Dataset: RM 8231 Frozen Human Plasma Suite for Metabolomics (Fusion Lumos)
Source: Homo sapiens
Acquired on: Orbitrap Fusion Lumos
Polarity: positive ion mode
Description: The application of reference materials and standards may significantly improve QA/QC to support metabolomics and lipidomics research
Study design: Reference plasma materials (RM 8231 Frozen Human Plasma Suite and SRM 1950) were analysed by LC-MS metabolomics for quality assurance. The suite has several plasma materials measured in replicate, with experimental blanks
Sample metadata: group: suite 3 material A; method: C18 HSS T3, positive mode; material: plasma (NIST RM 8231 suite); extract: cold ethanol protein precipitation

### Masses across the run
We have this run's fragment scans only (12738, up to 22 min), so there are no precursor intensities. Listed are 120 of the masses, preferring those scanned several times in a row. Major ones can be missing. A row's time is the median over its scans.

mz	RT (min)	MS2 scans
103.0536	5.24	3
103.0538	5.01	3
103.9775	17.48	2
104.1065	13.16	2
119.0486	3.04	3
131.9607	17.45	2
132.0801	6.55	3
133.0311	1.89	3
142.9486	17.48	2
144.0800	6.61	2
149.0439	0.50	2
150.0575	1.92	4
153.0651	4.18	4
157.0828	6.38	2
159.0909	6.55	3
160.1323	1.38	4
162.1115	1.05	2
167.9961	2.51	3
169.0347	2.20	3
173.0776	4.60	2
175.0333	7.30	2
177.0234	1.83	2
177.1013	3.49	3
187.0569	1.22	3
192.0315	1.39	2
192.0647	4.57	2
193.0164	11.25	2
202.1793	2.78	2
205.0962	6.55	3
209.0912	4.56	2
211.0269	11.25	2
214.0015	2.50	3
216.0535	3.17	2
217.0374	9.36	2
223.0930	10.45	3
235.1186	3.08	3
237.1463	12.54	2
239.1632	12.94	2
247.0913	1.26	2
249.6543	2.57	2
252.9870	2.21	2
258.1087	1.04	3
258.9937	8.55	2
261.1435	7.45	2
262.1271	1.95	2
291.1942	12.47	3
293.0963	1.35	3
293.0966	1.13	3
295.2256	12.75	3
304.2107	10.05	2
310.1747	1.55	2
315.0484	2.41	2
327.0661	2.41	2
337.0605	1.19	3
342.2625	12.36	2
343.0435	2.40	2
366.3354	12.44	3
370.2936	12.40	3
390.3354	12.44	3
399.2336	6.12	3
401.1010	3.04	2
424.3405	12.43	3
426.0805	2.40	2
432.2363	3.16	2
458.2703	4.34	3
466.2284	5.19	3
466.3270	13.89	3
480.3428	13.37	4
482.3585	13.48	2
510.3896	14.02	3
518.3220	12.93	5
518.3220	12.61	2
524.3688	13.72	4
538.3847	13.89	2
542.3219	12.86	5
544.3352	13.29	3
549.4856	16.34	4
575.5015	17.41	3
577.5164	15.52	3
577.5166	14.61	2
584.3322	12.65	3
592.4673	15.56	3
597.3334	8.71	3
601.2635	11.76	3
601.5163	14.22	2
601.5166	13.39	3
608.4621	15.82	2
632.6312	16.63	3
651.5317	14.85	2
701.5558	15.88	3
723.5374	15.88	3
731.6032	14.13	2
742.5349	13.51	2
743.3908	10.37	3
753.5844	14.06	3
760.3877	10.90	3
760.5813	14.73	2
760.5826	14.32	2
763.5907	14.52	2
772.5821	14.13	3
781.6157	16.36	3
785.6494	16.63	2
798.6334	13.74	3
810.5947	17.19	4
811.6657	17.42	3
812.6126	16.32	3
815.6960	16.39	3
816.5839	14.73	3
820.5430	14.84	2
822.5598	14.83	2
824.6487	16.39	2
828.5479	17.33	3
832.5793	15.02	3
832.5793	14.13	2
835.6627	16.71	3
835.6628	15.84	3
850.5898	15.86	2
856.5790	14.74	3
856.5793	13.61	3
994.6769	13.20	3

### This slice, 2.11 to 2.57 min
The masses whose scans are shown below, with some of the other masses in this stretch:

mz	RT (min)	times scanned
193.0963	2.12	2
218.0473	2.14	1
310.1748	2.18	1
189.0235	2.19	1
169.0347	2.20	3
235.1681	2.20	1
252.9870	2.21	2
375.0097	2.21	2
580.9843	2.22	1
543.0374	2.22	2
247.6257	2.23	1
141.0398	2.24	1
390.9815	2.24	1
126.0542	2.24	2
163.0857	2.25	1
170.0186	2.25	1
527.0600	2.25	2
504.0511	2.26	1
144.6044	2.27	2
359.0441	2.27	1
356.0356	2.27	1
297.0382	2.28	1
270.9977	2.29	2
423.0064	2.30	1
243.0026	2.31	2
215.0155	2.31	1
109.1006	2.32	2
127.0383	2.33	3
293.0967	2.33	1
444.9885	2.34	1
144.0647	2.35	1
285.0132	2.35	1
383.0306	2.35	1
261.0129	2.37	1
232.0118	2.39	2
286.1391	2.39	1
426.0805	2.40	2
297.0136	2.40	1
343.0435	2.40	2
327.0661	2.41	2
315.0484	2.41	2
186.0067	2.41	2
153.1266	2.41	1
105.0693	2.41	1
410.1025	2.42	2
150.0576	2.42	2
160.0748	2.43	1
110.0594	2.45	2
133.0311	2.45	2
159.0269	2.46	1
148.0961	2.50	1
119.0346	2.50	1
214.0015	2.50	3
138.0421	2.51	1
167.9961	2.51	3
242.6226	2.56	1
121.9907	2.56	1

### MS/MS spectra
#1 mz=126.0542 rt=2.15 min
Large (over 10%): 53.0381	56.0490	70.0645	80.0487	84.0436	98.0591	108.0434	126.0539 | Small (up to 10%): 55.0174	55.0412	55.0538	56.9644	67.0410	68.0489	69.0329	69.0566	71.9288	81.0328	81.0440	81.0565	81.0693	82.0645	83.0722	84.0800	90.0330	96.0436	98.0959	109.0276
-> Composition C6H8NO2+; not identified further. Estimated probability 1.00.
Peak assignments: 126.0539 = C6H8NO2+ (precursor) | 108.0434 = C6H6NO+ (loss of H2O) | 98.0591 = C5H8NO+ (loss of CO) | 84.0436 = C4H6NO+ (loss of C2H2O) | 81.0328 = C5H5O+ (loss of CH3NO) | 80.0487 = C5H6N+ (loss of CH2O2) | 70.0645 = C4H8N+ (loss of C2O2) | 68.0489 = C4H6N+ (loss of C2H2O2) | 56.0490 = C3H6N+ (loss of C3H2O2) | 55.0538 = C4H7+ (loss of C2HNO2) | 55.0174 = C3H3O+ (loss of C3H5NO) | 53.0381 = C4H5+ (loss of C2H3NO2)

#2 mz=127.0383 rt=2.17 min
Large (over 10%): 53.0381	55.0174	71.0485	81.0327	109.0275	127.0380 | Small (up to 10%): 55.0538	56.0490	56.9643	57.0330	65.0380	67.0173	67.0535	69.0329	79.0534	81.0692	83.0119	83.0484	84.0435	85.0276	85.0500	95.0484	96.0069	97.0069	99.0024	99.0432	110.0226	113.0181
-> Composition C6H7O3+; not identified further. Estimated probability 0.99.
Peak assignments: 127.0380 = C6H7O3+ (precursor) | 109.0275 = C6H5O2+ (loss of H2O) | 99.0432 = C5H7O2+ (loss of CO) | 85.0276 = C4H5O2+ (loss of C2H2O) | 83.0484 = C5H7O+ (loss of CO2) | 83.0119 = C4H3O2+ (loss of C2H4O) | 81.0327 = C5H5O+ (loss of CH2O2) | 71.0485 = C4H7O+ (loss of C2O2) | 69.0329 = C4H5O+ (loss of C2H2O2) | 57.0330 = C3H5O+ (loss of C3H2O2) | 55.0538 = C4H7+ (loss of C2O3) | 55.0174 = C3H3O+ (loss of C3H4O2) | 53.0381 = C4H5+ (loss of C2H2O3)

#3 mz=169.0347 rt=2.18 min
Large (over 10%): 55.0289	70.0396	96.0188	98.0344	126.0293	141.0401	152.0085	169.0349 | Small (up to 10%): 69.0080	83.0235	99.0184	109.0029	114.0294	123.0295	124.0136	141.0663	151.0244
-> [M+H]+ of Uric acid (C5H4N4O3); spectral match. O=c1[nH]c(=O)c2[nH]c(=O)[nH]c2[nH]1 Stereochemistry is not determined.
Peak assignments: 169.0349 = C5H5N4O3+ (precursor) | 151.0244 = C5H3N4O2+ (loss of H2O) | 141.0401 = C4H5N4O2+ (loss of CO) | 126.0293 = C4H4N3O2+ (loss of HNCO) | 124.0136 = C4H2N3O2+ (loss of CH3NO) | 123.0295 = C4H3N4O+ (loss of CH2O2) | 99.0184 = C3H3N2O2+ (loss of C2H2N2O) | 98.0344 = C3H4N3O+ (loss of C2HNO2) | 96.0188 = C3H2N3O+ (loss of C2H3NO2) | 83.0235 = C3H3N2O+ (loss of C2H2N2O2) | 69.0080 = C2HN2O+ | 55.0289 = C2H3N2+

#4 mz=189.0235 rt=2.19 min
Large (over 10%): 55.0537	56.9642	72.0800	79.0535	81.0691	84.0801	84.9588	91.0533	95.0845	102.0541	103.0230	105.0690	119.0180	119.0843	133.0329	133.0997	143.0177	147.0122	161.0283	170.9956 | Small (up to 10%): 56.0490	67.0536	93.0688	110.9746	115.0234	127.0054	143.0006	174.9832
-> Mass differences fit CO to 161.0283, C2H2O to 147.0122, CH2O2 to 143.0177, C3H2O3 to 103.0230. No formula scored well. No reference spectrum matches.

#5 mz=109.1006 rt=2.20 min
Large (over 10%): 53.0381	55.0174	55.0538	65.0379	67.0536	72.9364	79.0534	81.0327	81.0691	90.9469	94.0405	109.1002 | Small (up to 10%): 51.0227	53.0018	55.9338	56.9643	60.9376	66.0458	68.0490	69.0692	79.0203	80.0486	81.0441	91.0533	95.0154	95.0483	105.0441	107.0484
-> Composition C8H13+; not identified further. Estimated probability 0.99.
Peak assignments: 109.1002 = C8H13+ (precursor) | 81.0691 = C6H9+ (loss of C2H4) | 79.0534 = C6H7+ (loss of C2H6) | 69.0692 = C5H9+ (loss of C3H4) | 67.0536 = C5H7+ (loss of C3H6) | 65.0379 = C5H5+ (loss of C3H8) | 55.0538 = C4H7+ (loss of C4H6) | 53.0381 = C4H5+ (loss of C4H8) | 51.0227 = C4H3+ (loss of C4H10)

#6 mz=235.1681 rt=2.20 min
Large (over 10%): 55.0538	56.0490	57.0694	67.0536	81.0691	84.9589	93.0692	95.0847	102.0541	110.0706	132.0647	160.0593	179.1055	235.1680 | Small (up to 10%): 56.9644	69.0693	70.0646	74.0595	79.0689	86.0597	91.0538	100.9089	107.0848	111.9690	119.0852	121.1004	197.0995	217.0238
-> Composition C15H23O2+; not identified further. Estimated probability 0.99.
Peak assignments: 235.1680 = C15H23O2+ (precursor) | 179.1055 = C11H15O2+ (loss of C4H8) | 121.1004 = C9H13+ | 119.0852 = C9H11+ | 107.0848 = C8H11+ | 95.0847 = C7H11+ | 93.0692 = C7H9+ | 91.0538 = C7H7+ | 81.0691 = C6H9+ | 69.0693 = C5H9+ | 67.0536 = C5H7+ | 57.0694 = C4H9+ | 55.0538 = C4H7+

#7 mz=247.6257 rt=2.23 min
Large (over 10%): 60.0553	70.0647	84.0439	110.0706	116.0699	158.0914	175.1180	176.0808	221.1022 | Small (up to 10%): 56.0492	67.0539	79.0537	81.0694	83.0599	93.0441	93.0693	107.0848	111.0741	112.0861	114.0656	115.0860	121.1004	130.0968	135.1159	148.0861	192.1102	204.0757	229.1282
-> No formula scored well. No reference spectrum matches.

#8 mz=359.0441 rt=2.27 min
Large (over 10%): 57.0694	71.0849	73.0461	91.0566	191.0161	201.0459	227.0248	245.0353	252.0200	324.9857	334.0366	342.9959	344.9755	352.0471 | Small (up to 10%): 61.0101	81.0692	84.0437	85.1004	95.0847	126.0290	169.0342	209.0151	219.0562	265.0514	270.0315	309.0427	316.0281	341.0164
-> Best ion formula, uncertain: C10H8N8NaO6+. Another ion of the same compound would help confirm this.

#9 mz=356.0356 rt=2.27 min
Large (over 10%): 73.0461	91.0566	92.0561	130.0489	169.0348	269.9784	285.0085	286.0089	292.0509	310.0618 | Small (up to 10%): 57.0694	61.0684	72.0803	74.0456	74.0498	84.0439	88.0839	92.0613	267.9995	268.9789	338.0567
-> By mass alone: 130.0489 C5H8NO3+, 84.0439 C4H6NO+, 72.0803 C4H10N+. No formula scored well. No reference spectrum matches.

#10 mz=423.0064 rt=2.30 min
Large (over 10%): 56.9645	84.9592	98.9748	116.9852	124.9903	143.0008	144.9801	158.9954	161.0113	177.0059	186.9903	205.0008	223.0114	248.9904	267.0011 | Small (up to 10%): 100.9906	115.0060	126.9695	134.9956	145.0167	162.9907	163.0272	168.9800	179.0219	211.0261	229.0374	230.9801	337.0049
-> Reads as metal adduct ion. Estimated probability 0.62.

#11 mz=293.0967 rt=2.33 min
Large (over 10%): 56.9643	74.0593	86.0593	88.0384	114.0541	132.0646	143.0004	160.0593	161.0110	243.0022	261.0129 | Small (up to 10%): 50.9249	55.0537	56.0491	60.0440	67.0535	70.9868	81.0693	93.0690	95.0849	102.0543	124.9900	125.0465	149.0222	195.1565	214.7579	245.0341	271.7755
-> EDTA, O=C(O)CN(CCN(CC(=O)O)CC(=O)O)CC(=O)O; C10H16N2O8, [M+H]+. No standard was run. Estimated probability 0.90.
Chance of each structure for C10H16N2O8 [M+H]+: EDTA, O=C(O)CN(CCN(CC(=O)O)CC(=O)O)CC(=O)O (90%) | none of these (10%)
Peak assignments: 160.0593 = C6H10NO4+ (*CCN(CC(=O)O)CC(=O)O) | 132.0646 = C5H10NO3+ | 114.0541 = C5H8NO2+ | 102.0543 = C4H8NO2+ | 88.0384 = C3H6NO2+ | 86.0593 = C4H8NO+ | 74.0593 = C3H8NO+ | 60.0440 = C2H6NO+ | 56.0491 = C3H6N+

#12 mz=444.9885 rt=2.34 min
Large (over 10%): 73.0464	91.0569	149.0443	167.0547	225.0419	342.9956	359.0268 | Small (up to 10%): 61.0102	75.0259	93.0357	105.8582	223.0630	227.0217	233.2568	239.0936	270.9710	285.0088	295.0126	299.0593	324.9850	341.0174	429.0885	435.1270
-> Reads as siloxane background ion. Estimated probability 0.95.

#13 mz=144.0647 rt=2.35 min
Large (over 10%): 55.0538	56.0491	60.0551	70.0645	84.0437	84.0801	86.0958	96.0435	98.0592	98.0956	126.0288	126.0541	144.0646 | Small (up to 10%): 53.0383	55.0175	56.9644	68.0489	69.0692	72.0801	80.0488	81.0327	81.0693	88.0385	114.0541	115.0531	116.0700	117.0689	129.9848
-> Composition C6H10NO3+; not identified further. Estimated probability 0.95.
Peak assignments: 144.0646 = C6H10NO3+ (precursor) | 126.0541 = C6H8NO2+ (loss of H2O) | 116.0700 = C5H10NO2+ (loss of CO) | 114.0541 = C5H8NO2+ (loss of CH2O) | 98.0592 = C5H8NO+ (loss of CH2O2) | 96.0435 = C5H6NO+ (loss of CH4O2) | 88.0385 = C3H6NO2+ (loss of C3H4O) | 84.0437 = C4H6NO+ (loss of C2H4O2) | 81.0327 = C5H5O+ (loss of CH5NO2) | 80.0488 = C5H6N+ (loss of CH2O2 + H2O) | 72.0801 = C4H10N+ (loss of C2O3) | 70.0645 = C4H8N+ (loss of C2H2O3) | 69.0692 = C5H9+ (loss of CHNO3) | 68.0489 = C4H6N+ (loss of C2H4O3) | 56.0491 = C3H6N+ (loss of C3H4O3) | 55.0538 = C4H7+ (loss of C2H3NO3) | 55.0175 = C3H3O+ (loss of C3H7NO2) | 53.0383 = C4H5+ (loss of C2H5NO3)

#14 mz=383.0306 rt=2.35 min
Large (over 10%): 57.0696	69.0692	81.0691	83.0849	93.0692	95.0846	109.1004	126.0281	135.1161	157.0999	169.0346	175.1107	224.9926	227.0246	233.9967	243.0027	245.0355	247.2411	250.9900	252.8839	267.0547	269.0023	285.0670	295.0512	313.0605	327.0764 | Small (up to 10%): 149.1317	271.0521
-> By mass alone: 157.0999 C12H13+, 149.1317 C11H17+, 135.1161 C10H15+, 109.1004 C8H13+, 95.0846 C7H11+, 93.0692 C7H9+, 83.0849 C6H11+, 81.0691 C6H9+, 69.0692 C5H9+, 57.0696 C4H9+. Tentative formulas, best first: C10H15N4O8S2+ 0.09. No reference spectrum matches.

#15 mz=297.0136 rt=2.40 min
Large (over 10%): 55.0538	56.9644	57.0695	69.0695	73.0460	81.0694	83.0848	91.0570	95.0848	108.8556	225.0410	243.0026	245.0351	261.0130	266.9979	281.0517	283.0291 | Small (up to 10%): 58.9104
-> By mass alone: 95.0848 C7H11+, 83.0848 C6H11+, 81.0694 C6H9+, 69.0695 C5H9+, 57.0695 C4H9+, 55.0538 C4H7+. No formula scored well. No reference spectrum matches.

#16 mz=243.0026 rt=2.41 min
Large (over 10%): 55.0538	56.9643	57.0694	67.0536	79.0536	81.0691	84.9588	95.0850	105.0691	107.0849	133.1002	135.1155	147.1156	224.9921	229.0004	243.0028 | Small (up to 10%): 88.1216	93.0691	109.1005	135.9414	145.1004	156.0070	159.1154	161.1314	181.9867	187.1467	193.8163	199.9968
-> Mass differences fit H2O to 224.9921, HNCO to 199.9968. No formula scored well. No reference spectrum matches.

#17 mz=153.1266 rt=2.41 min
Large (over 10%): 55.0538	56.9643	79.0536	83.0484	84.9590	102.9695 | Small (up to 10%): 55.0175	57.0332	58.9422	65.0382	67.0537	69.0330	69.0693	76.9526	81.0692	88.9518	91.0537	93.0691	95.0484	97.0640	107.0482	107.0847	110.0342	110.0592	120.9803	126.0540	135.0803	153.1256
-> Ion C10H17O+, likely [M+H]+ of C10H16O; structure open. Much of the strong signal is not assigned to this ion.

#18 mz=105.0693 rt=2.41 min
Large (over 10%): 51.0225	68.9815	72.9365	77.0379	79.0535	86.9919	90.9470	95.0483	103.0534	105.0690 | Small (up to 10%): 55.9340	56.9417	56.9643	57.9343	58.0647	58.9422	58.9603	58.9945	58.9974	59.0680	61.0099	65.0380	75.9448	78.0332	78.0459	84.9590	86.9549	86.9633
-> Best ion formula, uncertain: C8H9+.

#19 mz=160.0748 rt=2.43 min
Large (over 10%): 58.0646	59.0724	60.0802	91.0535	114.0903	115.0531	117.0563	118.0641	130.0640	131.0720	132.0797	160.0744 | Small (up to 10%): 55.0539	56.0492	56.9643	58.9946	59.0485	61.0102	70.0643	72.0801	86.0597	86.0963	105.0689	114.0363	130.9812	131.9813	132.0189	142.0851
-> Tentative: Indole-3-acetaldehyde (C10H9NO, [M+H]+), O=CCc1c[nH]c2ccccc12, or a close isomer.
Peak assignments: 160.0744 = C10H10NO+ (precursor) | 132.0797 = C9H10N+ (loss of CO) | 131.0720 = C9H9N+• | 130.0640 = C9H8N+ (loss of CH2O) | 118.0641 = C8H8N+ (loss of C2H2O) | 117.0563 = C8H7N+• | 115.0531 = C9H7+ (loss of CH3NO) | 105.0689 = C8H9+ (loss of C2HNO) | 91.0535 = C7H7+ (loss of C3H3NO)

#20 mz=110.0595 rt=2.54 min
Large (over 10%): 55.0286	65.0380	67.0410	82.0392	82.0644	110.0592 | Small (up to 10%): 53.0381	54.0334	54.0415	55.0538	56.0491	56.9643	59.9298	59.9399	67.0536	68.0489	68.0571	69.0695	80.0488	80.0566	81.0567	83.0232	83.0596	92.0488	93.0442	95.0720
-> Ion C6H8NO+, likely [M+H]+ of C6H7NO; structure open. Estimated probability 0.74.
Peak assignments: 110.0592 = C6H8NO+ (precursor) | 92.0488 = C6H6N+ (loss of H2O) | 82.0644 = C5H8N+ (loss of CO) | 80.0488 = C5H6N+ (loss of CH2O) | 68.0489 = C4H6N+ (loss of C2H2O) | 67.0536 = C5H7+ (loss of HNCO) | 65.0380 = C5H5+ (loss of CH3NO) | 56.0491 = C3H6N+ (loss of C3H2O) | 55.0538 = C4H7+ (loss of C2HNO) | 54.0334 = C3H4N+ (loss of C3H4O) | 53.0381 = C4H5+ (loss of C2H3NO)

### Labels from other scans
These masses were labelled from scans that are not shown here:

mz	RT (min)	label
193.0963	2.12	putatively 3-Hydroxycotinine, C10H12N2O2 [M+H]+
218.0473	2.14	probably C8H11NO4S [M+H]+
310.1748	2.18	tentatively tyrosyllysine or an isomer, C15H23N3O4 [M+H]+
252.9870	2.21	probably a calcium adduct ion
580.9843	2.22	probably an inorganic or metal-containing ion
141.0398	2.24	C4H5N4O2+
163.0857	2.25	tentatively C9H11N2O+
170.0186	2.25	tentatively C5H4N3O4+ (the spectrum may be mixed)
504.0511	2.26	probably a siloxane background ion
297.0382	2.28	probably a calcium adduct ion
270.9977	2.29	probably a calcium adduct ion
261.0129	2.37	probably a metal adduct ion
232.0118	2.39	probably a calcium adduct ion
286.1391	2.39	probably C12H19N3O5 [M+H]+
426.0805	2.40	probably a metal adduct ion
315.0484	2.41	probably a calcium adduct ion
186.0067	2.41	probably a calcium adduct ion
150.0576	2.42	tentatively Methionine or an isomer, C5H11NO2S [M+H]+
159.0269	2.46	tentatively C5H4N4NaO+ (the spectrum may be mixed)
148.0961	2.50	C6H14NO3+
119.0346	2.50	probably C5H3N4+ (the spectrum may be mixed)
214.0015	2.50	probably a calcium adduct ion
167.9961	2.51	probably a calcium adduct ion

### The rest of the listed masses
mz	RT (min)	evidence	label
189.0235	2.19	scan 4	unlabelled
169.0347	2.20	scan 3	putatively Uric acid, C5H4N4O3 [M+H]+
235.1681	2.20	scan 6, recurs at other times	C15H23O2+ (perhaps background, or a peak's tail)
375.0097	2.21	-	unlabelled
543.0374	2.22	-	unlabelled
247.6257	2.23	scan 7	unlabelled
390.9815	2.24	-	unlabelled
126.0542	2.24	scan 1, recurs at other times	C6H8NO2+ (perhaps background, or a peak's tail)
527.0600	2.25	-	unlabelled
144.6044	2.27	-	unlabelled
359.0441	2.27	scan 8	tentatively C10H8N8NaO6+
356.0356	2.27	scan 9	unlabelled
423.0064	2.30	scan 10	probably a metal adduct ion
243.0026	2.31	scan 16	unlabelled
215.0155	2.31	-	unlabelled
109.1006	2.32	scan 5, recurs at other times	C8H13+ (perhaps background, or a peak's tail)
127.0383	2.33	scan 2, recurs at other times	C6H7O3+ (perhaps background, or a peak's tail)
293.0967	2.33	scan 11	EDTA, C10H16N2O8 [M+H]+, usually a lab contaminant
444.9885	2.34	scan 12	probably a siloxane background ion
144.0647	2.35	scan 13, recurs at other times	C6H10NO3+ (perhaps background, or a peak's tail)
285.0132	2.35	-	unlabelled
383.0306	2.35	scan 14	unlabelled
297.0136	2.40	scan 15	unlabelled
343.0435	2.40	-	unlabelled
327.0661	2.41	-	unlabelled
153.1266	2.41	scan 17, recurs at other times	probably C10H16O [M+H]+ (the spectrum may be mixed) (perhaps background, or a peak's tail)
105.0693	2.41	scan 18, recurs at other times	tentatively C8H9+ (perhaps background, or a peak's tail)
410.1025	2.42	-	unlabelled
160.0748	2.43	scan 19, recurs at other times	tentatively Indole-3-acetaldehyde or an isomer, C10H9NO [M+H]+ (perhaps background, or a peak's tail)
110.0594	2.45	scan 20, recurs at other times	probably C6H7NO [M+H]+ (perhaps background, or a peak's tail)
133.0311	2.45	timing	probably [M+H-NH3]+ of the molecule that gives 150.0576 (tentatively Methionine or an isomer)
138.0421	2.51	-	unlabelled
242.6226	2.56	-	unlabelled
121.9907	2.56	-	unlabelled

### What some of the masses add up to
- At 2.42 min, 2 masses probably come from one molecule, tentatively Methionine or an isomer (C5H11NO2S): 150.0576 [M+H]+ and 133.0311 [M+H-NH3]+.